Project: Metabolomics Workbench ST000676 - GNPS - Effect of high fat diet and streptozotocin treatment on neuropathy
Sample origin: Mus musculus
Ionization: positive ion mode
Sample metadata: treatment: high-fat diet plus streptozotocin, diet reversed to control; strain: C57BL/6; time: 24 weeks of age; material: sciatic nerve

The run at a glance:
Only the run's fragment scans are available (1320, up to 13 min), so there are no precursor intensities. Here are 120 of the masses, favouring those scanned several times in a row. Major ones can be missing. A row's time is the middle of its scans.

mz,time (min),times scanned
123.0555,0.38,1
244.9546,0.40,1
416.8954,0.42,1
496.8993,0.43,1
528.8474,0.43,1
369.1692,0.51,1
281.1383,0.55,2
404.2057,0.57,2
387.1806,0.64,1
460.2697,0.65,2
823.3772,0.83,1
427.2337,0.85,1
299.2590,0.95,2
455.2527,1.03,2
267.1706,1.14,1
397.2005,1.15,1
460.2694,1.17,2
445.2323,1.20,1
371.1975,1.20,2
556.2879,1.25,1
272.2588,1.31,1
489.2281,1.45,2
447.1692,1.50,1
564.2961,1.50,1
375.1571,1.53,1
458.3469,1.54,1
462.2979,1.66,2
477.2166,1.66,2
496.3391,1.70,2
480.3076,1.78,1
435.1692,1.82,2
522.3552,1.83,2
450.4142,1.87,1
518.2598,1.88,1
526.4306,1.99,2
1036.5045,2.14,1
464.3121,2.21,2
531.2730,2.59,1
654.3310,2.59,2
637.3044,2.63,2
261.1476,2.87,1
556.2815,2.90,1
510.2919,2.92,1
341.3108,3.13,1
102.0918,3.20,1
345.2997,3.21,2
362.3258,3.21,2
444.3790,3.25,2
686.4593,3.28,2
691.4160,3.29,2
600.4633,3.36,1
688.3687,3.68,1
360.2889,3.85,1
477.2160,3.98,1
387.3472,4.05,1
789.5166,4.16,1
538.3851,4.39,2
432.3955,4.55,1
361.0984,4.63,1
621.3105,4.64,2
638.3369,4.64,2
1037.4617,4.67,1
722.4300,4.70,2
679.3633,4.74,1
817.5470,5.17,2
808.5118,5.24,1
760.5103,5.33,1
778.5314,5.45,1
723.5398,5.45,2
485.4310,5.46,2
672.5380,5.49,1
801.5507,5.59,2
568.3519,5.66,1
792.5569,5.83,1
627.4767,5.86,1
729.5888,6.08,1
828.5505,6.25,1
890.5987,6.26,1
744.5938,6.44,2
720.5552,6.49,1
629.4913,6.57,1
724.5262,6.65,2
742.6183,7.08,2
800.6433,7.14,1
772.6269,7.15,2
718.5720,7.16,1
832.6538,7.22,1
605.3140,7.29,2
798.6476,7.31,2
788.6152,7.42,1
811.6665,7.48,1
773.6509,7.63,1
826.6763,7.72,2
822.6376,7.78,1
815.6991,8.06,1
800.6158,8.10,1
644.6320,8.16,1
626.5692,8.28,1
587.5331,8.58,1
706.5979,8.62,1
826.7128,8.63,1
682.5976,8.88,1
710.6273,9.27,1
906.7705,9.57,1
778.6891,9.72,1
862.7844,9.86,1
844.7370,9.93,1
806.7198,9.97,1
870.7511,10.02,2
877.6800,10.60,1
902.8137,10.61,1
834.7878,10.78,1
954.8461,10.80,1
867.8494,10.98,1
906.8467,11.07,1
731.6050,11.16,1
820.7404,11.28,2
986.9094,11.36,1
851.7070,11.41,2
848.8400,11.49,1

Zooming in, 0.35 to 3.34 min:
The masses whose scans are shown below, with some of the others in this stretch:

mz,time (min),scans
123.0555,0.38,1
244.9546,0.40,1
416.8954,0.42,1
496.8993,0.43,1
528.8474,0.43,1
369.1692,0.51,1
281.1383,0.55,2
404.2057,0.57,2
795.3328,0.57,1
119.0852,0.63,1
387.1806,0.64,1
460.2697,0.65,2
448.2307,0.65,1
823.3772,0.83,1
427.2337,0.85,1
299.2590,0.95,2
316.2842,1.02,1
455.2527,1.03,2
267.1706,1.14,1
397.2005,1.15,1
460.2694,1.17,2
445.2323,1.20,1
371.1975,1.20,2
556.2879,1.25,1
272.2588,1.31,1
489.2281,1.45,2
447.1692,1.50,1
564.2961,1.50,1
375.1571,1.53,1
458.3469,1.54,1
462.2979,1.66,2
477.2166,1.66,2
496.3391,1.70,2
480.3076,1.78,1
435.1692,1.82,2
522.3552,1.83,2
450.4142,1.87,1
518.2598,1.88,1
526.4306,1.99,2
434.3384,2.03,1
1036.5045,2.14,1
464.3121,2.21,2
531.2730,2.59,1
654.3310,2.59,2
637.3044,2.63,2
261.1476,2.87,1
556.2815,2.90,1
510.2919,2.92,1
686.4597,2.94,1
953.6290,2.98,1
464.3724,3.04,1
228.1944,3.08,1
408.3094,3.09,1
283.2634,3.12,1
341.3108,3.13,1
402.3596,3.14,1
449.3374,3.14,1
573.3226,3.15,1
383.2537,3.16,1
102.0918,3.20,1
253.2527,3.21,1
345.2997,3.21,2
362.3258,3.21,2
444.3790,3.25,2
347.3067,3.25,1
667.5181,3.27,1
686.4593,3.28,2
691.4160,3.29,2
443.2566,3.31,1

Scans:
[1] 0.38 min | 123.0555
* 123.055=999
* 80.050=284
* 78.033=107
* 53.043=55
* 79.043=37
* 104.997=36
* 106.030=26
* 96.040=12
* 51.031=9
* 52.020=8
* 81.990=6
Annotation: [M+H]+, C6H6N2O, NC(=O)c1cccnc1, Nicotinamide [level 2]. Belongs to Organoheterocyclic compounds > Pyridines and derivatives.
Peak formulas, by exact mass: 78.033 C5H4N+ (CH3NO lost); 80.050 C5H6N+ (HNCO lost); 106.030 C6H4NO+ (NH3 lost); 123.055 precursor

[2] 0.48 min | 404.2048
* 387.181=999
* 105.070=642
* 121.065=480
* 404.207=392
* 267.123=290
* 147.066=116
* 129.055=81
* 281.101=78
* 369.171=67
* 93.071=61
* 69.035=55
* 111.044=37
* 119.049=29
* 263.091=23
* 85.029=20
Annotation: Likely formula C22H26O6 ([M+NH4]+, ion C22H30NO6+). Estimated probability 0.99.
Peak formulas, by exact mass: 93.071 C7H9+; 105.070 C8H9+; 121.065 C8H9O+; 129.055 C6H9O3+; 147.066 C6H11O4+; 267.123 C14H19O5+; 281.101 C14H17O6+; 369.171 C22H25O5+ (H2O + NH3 lost); 387.181 C22H27O6+ (NH3 lost); 404.207 precursor
Candidates for C22H26O6 [M+NH4]+, with the chance of each: Cc1ccc(C2OC3COC(c4ccc(C)cc4)OC3C(C(O)CO)O2)cc1: 0.47; Cc1cccc(C2OC3COC(c4cccc(C)c4)OC3C(C(O)CO)O2)c1: 0.06; Cc1ccccc1C1OC2COC(c3ccccc3C)OC2C(C(O)CO)O1: 0.05; Cc1ccc(C2OCC(C3OC(c4ccc(C)cc4)OC3C(O)CO)O2)cc1: 0.04; not listed: 0.38

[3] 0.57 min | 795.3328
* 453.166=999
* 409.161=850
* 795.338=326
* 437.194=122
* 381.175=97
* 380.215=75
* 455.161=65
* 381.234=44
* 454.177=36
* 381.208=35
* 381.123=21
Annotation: Appears at about the same time as scan 2, and together they fit one molecule, C22H26O6, as [M+NH4]+ there and [2M+Na]+ here. That would make the ion C44H52NaO12+.
Peak formulas, by exact mass: 453.166 C27H26NaO5+; 455.161 C30H24NaO3+; 795.338 precursor

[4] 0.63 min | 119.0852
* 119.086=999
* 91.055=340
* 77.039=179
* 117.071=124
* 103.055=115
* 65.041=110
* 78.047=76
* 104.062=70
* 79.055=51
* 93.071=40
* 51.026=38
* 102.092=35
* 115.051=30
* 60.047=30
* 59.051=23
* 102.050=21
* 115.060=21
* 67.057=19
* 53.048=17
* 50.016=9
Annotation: Composition C9H11+; not identified further. Estimated probability 1.00. Likely class: Benzene and substituted derivatives.
Peak formulas, by exact mass: 77.039 C6H5+ (C3H6 lost); 78.047 C6H6+•; 79.055 C6H7+ (C3H4 lost); 91.055 C7H7+ (C2H4 lost); 93.071 C7H9+ (C2H2 lost); 103.055 C8H7+ (CH4 lost); 104.062 C8H8+•; 119.086 precursor

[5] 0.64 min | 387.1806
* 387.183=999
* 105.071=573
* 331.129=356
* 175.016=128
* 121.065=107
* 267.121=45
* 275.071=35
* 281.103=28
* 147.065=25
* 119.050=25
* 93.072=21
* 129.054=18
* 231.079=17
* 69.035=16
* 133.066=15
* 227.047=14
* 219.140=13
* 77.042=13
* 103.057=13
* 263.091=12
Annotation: Elutes with scan 2, and together they fit one molecule, C22H26O6, as [M+NH4]+ there and [M+H]+ here. [M+H]+ of C22H26O6; best candidate, uncertain: Cc1ccc(C2OC3COC(c4ccc(C)cc4)OC3C(C(O)CO)O2)cc1. Estimated probability 0.51.
Peak formulas, by exact mass: 105.071 C8H9+; 121.065 C8H9O+; 147.065 C6H11O4+; 267.121 C14H19O5+; 281.103 C14H17O6+; 387.183 precursor
Candidates for C22H26O6 [M+H]+, with the chance of each: Cc1ccc(C2OC3COC(c4ccc(C)cc4)OC3C(C(O)CO)O2)cc1: 0.51; Cc1ccc(C2OCC(C(O)C(O)C3COC(c4ccc(C)cc4)O3)O2)cc1: 0.05; not listed: 0.44

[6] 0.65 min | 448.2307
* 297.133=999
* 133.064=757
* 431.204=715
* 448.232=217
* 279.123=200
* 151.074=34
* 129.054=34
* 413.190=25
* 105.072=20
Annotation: Likely formula C24H30O7 ([M+NH4]+, ion C24H34NO7+). Estimated probability 0.97.
Peak formulas, by exact mass: 133.064 C9H9O+; 279.123 C15H19O5+; 297.133 C15H21O6+; 431.204 C24H31O7+ (NH3 lost); 448.232 precursor

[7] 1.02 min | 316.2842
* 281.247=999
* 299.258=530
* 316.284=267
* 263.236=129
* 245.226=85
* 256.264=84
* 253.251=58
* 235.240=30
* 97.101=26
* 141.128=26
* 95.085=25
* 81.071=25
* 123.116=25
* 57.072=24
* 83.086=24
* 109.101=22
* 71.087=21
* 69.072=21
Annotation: Likely formula C18H34O3 ([M+NH4]+, ion C18H38NO3+). Estimated probability 0.98. Likely class: Fatty Acyls.
Peak formulas, by exact mass: 245.226 C18H29+; 253.251 C17H33O+ (CH5NO2 lost); 256.264 C16H34NO+ (C2H4O2 lost); 263.236 C18H31O+ (2 H2O + NH3 lost); 281.247 C18H33O2+ (H2O + NH3 lost); 299.258 C18H35O3+ (NH3 lost); 316.284 precursor
Candidates for C18H34O3 [M+NH4]+, with the chance of each: 10-Oxooctadecanoic acid, CCCCCCCCC(=O)CCCCCCCCC(=O)O: 0.19; FA 18:1+1O, CCCCCCCCC1OC1CCCCCCCC(=O)O: 0.13; 9-Oxooctadecanoic acid, CCCCCCCCCC(=O)CCCCCCCC(=O)O: 0.10; 8-oxo-octadecanoic acid, CCCCCCCCCCC(=O)CCCCCCC(=O)O: 0.03; 12-Oxooctadecanoic acid, CCCCCCC(=O)CCCCCCCCCCC(=O)O: 0.03; not listed: 0.52

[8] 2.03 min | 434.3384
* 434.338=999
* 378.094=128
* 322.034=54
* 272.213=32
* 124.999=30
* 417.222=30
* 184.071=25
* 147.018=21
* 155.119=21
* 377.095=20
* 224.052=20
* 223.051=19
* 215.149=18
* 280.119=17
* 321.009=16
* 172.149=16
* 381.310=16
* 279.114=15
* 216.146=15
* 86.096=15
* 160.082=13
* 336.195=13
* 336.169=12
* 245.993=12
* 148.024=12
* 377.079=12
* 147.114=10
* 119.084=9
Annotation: Best ion formula, uncertain: C23H49NO4P+.

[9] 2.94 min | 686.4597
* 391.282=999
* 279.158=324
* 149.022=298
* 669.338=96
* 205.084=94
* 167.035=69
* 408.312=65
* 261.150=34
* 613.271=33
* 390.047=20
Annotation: Best ion formula, uncertain: C40H64NO8+. This ion alone may not settle the call. Estimated probability 0.65.
Peak formulas, by exact mass: 149.022 C8H5O3+; 167.035 C8H7O4+; 279.158 C16H23O4+; 391.282 C24H39O4+; 408.312 C24H42NO4+

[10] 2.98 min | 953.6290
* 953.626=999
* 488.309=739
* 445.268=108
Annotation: A weak lead: LPE O-18:1, C23H48NO6P, [2M+Na]+. This ion alone may not settle the call. Estimated probability 0.59.

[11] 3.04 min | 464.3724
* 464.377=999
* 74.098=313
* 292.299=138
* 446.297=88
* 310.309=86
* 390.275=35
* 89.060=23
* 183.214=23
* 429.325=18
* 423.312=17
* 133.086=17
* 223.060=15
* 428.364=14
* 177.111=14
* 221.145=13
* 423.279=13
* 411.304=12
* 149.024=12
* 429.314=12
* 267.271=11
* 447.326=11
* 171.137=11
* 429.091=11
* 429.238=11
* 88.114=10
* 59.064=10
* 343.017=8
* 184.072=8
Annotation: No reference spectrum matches. Formula: undetermined. Low-mass fragments fit 133.086 C6H13O3+, 89.060 C4H9O2+.

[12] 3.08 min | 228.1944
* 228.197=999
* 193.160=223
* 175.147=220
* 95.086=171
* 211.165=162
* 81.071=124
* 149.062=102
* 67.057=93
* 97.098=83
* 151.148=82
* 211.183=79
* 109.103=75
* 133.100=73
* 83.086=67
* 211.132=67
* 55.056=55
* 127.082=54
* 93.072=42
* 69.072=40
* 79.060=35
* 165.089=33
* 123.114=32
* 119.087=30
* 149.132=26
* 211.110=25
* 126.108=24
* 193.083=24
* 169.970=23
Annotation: Composition C13H26NO2+; not identified further. This scan alone may not settle the call.

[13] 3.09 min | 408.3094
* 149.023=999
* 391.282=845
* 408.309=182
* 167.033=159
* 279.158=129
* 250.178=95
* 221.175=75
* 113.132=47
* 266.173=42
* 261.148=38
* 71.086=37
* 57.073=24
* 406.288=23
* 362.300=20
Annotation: Likely formula C24H38O4 ([M+NH4]+, ion C24H42NO4+). Estimated probability 0.87. Likely class: Benzene and substituted derivatives.
Peak formulas, by exact mass: 113.132 C8H17+; 149.023 C8H5O3+; 167.033 C8H7O4+; 221.175 C11H25O4+; 279.158 C16H23O4+; 391.282 C24H39O4+ (NH3 lost); 408.309 precursor

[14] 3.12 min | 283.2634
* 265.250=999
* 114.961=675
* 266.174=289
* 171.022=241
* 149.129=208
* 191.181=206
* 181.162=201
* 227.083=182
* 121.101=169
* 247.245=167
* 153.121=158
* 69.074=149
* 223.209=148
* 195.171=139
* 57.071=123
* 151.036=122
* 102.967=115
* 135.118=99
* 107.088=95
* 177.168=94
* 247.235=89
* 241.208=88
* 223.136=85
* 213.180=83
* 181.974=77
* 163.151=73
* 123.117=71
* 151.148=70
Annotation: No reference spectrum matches. Formula: undetermined. Low-mass fragments fit 151.148 C11H19+, 123.117 C9H15+, 57.071 C4H9+.

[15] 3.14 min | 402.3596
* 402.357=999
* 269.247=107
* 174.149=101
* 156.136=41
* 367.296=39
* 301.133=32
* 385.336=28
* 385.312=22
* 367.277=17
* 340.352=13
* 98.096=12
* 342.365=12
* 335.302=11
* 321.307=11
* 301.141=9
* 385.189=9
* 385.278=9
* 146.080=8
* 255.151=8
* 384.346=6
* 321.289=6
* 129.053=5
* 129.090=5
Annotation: Best ion formula, uncertain: C23H48NO4+. This scan alone may not settle the call.

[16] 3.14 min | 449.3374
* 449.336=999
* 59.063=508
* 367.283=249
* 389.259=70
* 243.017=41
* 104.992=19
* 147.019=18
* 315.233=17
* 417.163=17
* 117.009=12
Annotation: Composition C26H45N2O4+; not identified further. This ion alone may not settle the call.

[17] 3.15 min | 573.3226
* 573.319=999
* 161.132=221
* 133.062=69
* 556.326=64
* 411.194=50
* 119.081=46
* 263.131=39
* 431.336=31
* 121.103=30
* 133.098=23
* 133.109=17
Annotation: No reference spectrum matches. Formula: undetermined. Low-mass fragments fit 161.132 C12H17+, 119.081 C4H11N2O2+.

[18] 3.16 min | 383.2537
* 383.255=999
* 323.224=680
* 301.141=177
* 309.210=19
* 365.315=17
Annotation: Best ion formula, uncertain: C20H40KO4+. This ion alone may not settle the call.

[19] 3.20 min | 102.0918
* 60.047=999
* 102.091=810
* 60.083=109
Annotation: Best ion formula, uncertain: C5H12NO+.

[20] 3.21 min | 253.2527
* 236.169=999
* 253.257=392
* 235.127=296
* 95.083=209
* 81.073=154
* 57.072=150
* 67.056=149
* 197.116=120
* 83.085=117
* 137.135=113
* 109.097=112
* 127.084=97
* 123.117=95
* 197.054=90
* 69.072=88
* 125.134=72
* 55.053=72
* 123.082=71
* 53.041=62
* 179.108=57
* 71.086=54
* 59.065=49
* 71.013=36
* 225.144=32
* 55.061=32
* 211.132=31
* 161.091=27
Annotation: Best ion formula, uncertain: C17H33O+. This scan alone may not settle the call.

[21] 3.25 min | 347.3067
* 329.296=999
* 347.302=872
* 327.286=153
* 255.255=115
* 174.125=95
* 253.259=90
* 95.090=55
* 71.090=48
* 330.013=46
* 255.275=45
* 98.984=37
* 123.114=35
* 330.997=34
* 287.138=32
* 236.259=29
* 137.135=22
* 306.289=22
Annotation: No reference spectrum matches. Ranked ion formulas (unconfirmed): C22H39N2O+, score 0.55. Top candidate: [M+H]+ of C22H38N2O. Neutral losses: H2O to 329.296.

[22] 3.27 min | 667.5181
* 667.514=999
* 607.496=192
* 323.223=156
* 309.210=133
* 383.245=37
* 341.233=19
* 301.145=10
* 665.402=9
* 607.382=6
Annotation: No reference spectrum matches. Ranked ion formulas (unconfirmed): C36H77O6P2+, score 0.31. Neutral losses: C2H4O2 to 607.496.

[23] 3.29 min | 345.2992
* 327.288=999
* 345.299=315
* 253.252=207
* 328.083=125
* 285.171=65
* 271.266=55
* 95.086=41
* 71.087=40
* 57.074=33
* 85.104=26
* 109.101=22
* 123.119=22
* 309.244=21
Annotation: A weak lead: MG 17:0, C20H40O4, [M+H]+. This scan alone may not settle the call. Estimated probability 0.59.
Peak formulas, by exact mass: 95.086 C7H11+; 253.252 C17H33O+ (C3H8O3 lost); 327.288 C20H39O3+ (H2O lost); 345.299 precursor

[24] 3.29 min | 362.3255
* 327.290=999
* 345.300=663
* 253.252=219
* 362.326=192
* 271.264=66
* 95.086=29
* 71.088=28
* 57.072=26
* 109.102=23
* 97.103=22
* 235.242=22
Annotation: Elutes with scan 23, and together they fit one molecule, C20H40O4, as [M+H]+ there and [M+NH4]+ here. Likely the lipid MG 17:0 (C20H40O4, [M+NH4]+). Estimated probability 0.83.
Peak formulas, by exact mass: 253.252 C17H33O+; 271.264 C17H35O2+ (C3H9NO2 lost); 327.290 C20H39O3+ (H2O + NH3 lost); 345.300 C20H41O4+ (NH3 lost); 362.326 precursor

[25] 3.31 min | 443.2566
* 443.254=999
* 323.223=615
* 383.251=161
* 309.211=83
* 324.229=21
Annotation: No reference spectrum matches. Ranked ion formulas (unconfirmed): C22H39N2O5S+, score 0.22.

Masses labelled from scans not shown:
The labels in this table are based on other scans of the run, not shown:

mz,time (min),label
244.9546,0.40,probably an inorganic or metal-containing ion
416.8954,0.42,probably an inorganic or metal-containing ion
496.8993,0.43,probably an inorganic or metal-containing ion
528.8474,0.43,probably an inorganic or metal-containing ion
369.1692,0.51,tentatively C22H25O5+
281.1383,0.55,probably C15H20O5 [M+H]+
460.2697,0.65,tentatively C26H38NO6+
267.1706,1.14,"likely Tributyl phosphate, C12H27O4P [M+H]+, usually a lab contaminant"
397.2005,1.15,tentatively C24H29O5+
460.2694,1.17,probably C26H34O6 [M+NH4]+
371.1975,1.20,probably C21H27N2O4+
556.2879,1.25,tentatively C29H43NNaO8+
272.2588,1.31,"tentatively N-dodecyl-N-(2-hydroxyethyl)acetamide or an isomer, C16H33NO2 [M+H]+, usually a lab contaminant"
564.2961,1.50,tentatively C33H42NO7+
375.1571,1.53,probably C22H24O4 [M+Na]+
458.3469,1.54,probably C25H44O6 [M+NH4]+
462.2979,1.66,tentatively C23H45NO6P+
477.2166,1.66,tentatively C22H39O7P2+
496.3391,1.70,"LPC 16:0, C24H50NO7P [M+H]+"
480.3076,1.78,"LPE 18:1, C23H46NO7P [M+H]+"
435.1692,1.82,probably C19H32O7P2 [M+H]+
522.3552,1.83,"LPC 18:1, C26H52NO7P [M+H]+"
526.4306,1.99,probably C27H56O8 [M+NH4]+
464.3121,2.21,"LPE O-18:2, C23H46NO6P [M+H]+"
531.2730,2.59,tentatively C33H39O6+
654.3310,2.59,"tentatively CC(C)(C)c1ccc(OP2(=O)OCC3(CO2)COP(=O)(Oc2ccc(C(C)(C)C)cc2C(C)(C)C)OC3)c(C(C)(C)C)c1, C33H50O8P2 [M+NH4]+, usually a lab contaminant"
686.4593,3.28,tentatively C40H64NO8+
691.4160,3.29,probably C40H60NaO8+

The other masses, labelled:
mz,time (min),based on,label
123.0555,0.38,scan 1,"putatively Nicotinamide, C6H6N2O [M+H]+"
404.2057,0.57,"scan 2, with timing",probably [M+NH4]+ of the molecule that gives 387.1806 (C22H26O6)
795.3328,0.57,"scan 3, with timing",probably [2M+Na]+ of the molecule that gives 387.1806 (C22H26O6)
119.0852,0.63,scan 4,C9H11+
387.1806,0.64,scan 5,"tentatively Cc1ccc(C2OC3COC(c4ccc(C)cc4)OC3C(C(O)CO)O2)cc1, C22H26O6 [M+H]+"
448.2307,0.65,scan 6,probably C24H30O7 [M+NH4]+
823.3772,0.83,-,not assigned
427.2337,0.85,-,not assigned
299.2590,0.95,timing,probably [M+H]+ of the molecule that gives 316.2842 (C18H34O3)
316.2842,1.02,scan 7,probably C18H34O3 [M+NH4]+
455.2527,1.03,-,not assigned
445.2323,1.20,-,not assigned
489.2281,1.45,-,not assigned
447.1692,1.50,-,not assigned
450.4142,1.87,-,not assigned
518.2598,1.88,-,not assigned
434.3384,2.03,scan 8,tentatively C23H49NO4P+
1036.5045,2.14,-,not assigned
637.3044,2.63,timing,"probably [M+H]+ of the molecule that gives 654.3310 (C33H50O8P2), usually a lab contaminant"
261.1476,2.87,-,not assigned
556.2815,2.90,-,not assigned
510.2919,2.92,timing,probably [M+2Na-H]+ of the molecule that gives 953.6290 (tentatively LPE O-18:1)
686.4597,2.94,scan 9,tentatively C40H64NO8+
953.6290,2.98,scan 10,"tentatively LPE O-18:1, C23H48NO6P [2M+Na]+"
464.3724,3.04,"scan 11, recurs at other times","not assigned (perhaps background, or a peak's tail)"
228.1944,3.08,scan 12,probably C13H26NO2+
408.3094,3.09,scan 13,probably C24H38O4 [M+NH4]+
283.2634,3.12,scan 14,not assigned
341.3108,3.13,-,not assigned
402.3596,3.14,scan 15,tentatively C23H48NO4+
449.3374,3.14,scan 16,probably C26H45N2O4+
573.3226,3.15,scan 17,not assigned
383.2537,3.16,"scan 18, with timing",probably [M+K]+ of the molecule that gives 362.3258 (likely MG 17:0)
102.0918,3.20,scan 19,tentatively C5H12NO+
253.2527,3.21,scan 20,tentatively C17H33O+
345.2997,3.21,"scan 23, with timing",probably [M+H]+ of the molecule that gives 362.3258 (likely MG 17:0)
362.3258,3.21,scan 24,"likely MG 17:0, C20H40O4 [M+NH4]+"
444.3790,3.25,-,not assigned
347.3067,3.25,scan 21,not assigned
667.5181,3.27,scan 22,not assigned
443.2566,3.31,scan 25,not assigned

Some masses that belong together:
- At 0.64 min, 3 masses probably come from one molecule, tentatively Cc1ccc(C2OC3COC(c4ccc(C)cc4)OC3C(C(O)CO)O2)cc1 (C22H26O6): 387.1806 [M+H]+, 404.2057 [M+NH4]+ and 795.3328 [2M+Na]+.
- At 1.02 min, 2 masses probably come from one molecule, C18H34O3: 316.2842 [M+NH4]+ and 299.2590 [M+H]+.
- At 2.59 min, 2 masses probably come from one molecule, tentatively CC(C)(C)c1ccc(OP2(=O)OCC3(CO2)COP(=O)(Oc2ccc(C(C)(C)C)cc2C(C)(C)C)OC3)c(C(C)(C)C)c1 (C33H50O8P2), usually a lab contaminant: 654.3310 [M+NH4]+ and 637.3044 [M+H]+.
- At 2.98 min, 2 masses probably come from one molecule, tentatively LPE O-18:1 (C23H48NO6P): 953.6290 [2M+Na]+ and 510.2919 [M+2Na-H]+.
- At 3.21 min, 3 masses probably come from one molecule, likely MG 17:0 (C20H40O4): 362.3258 [M+NH4]+, 345.2997 [M+H]+ and 383.2537 [M+K]+.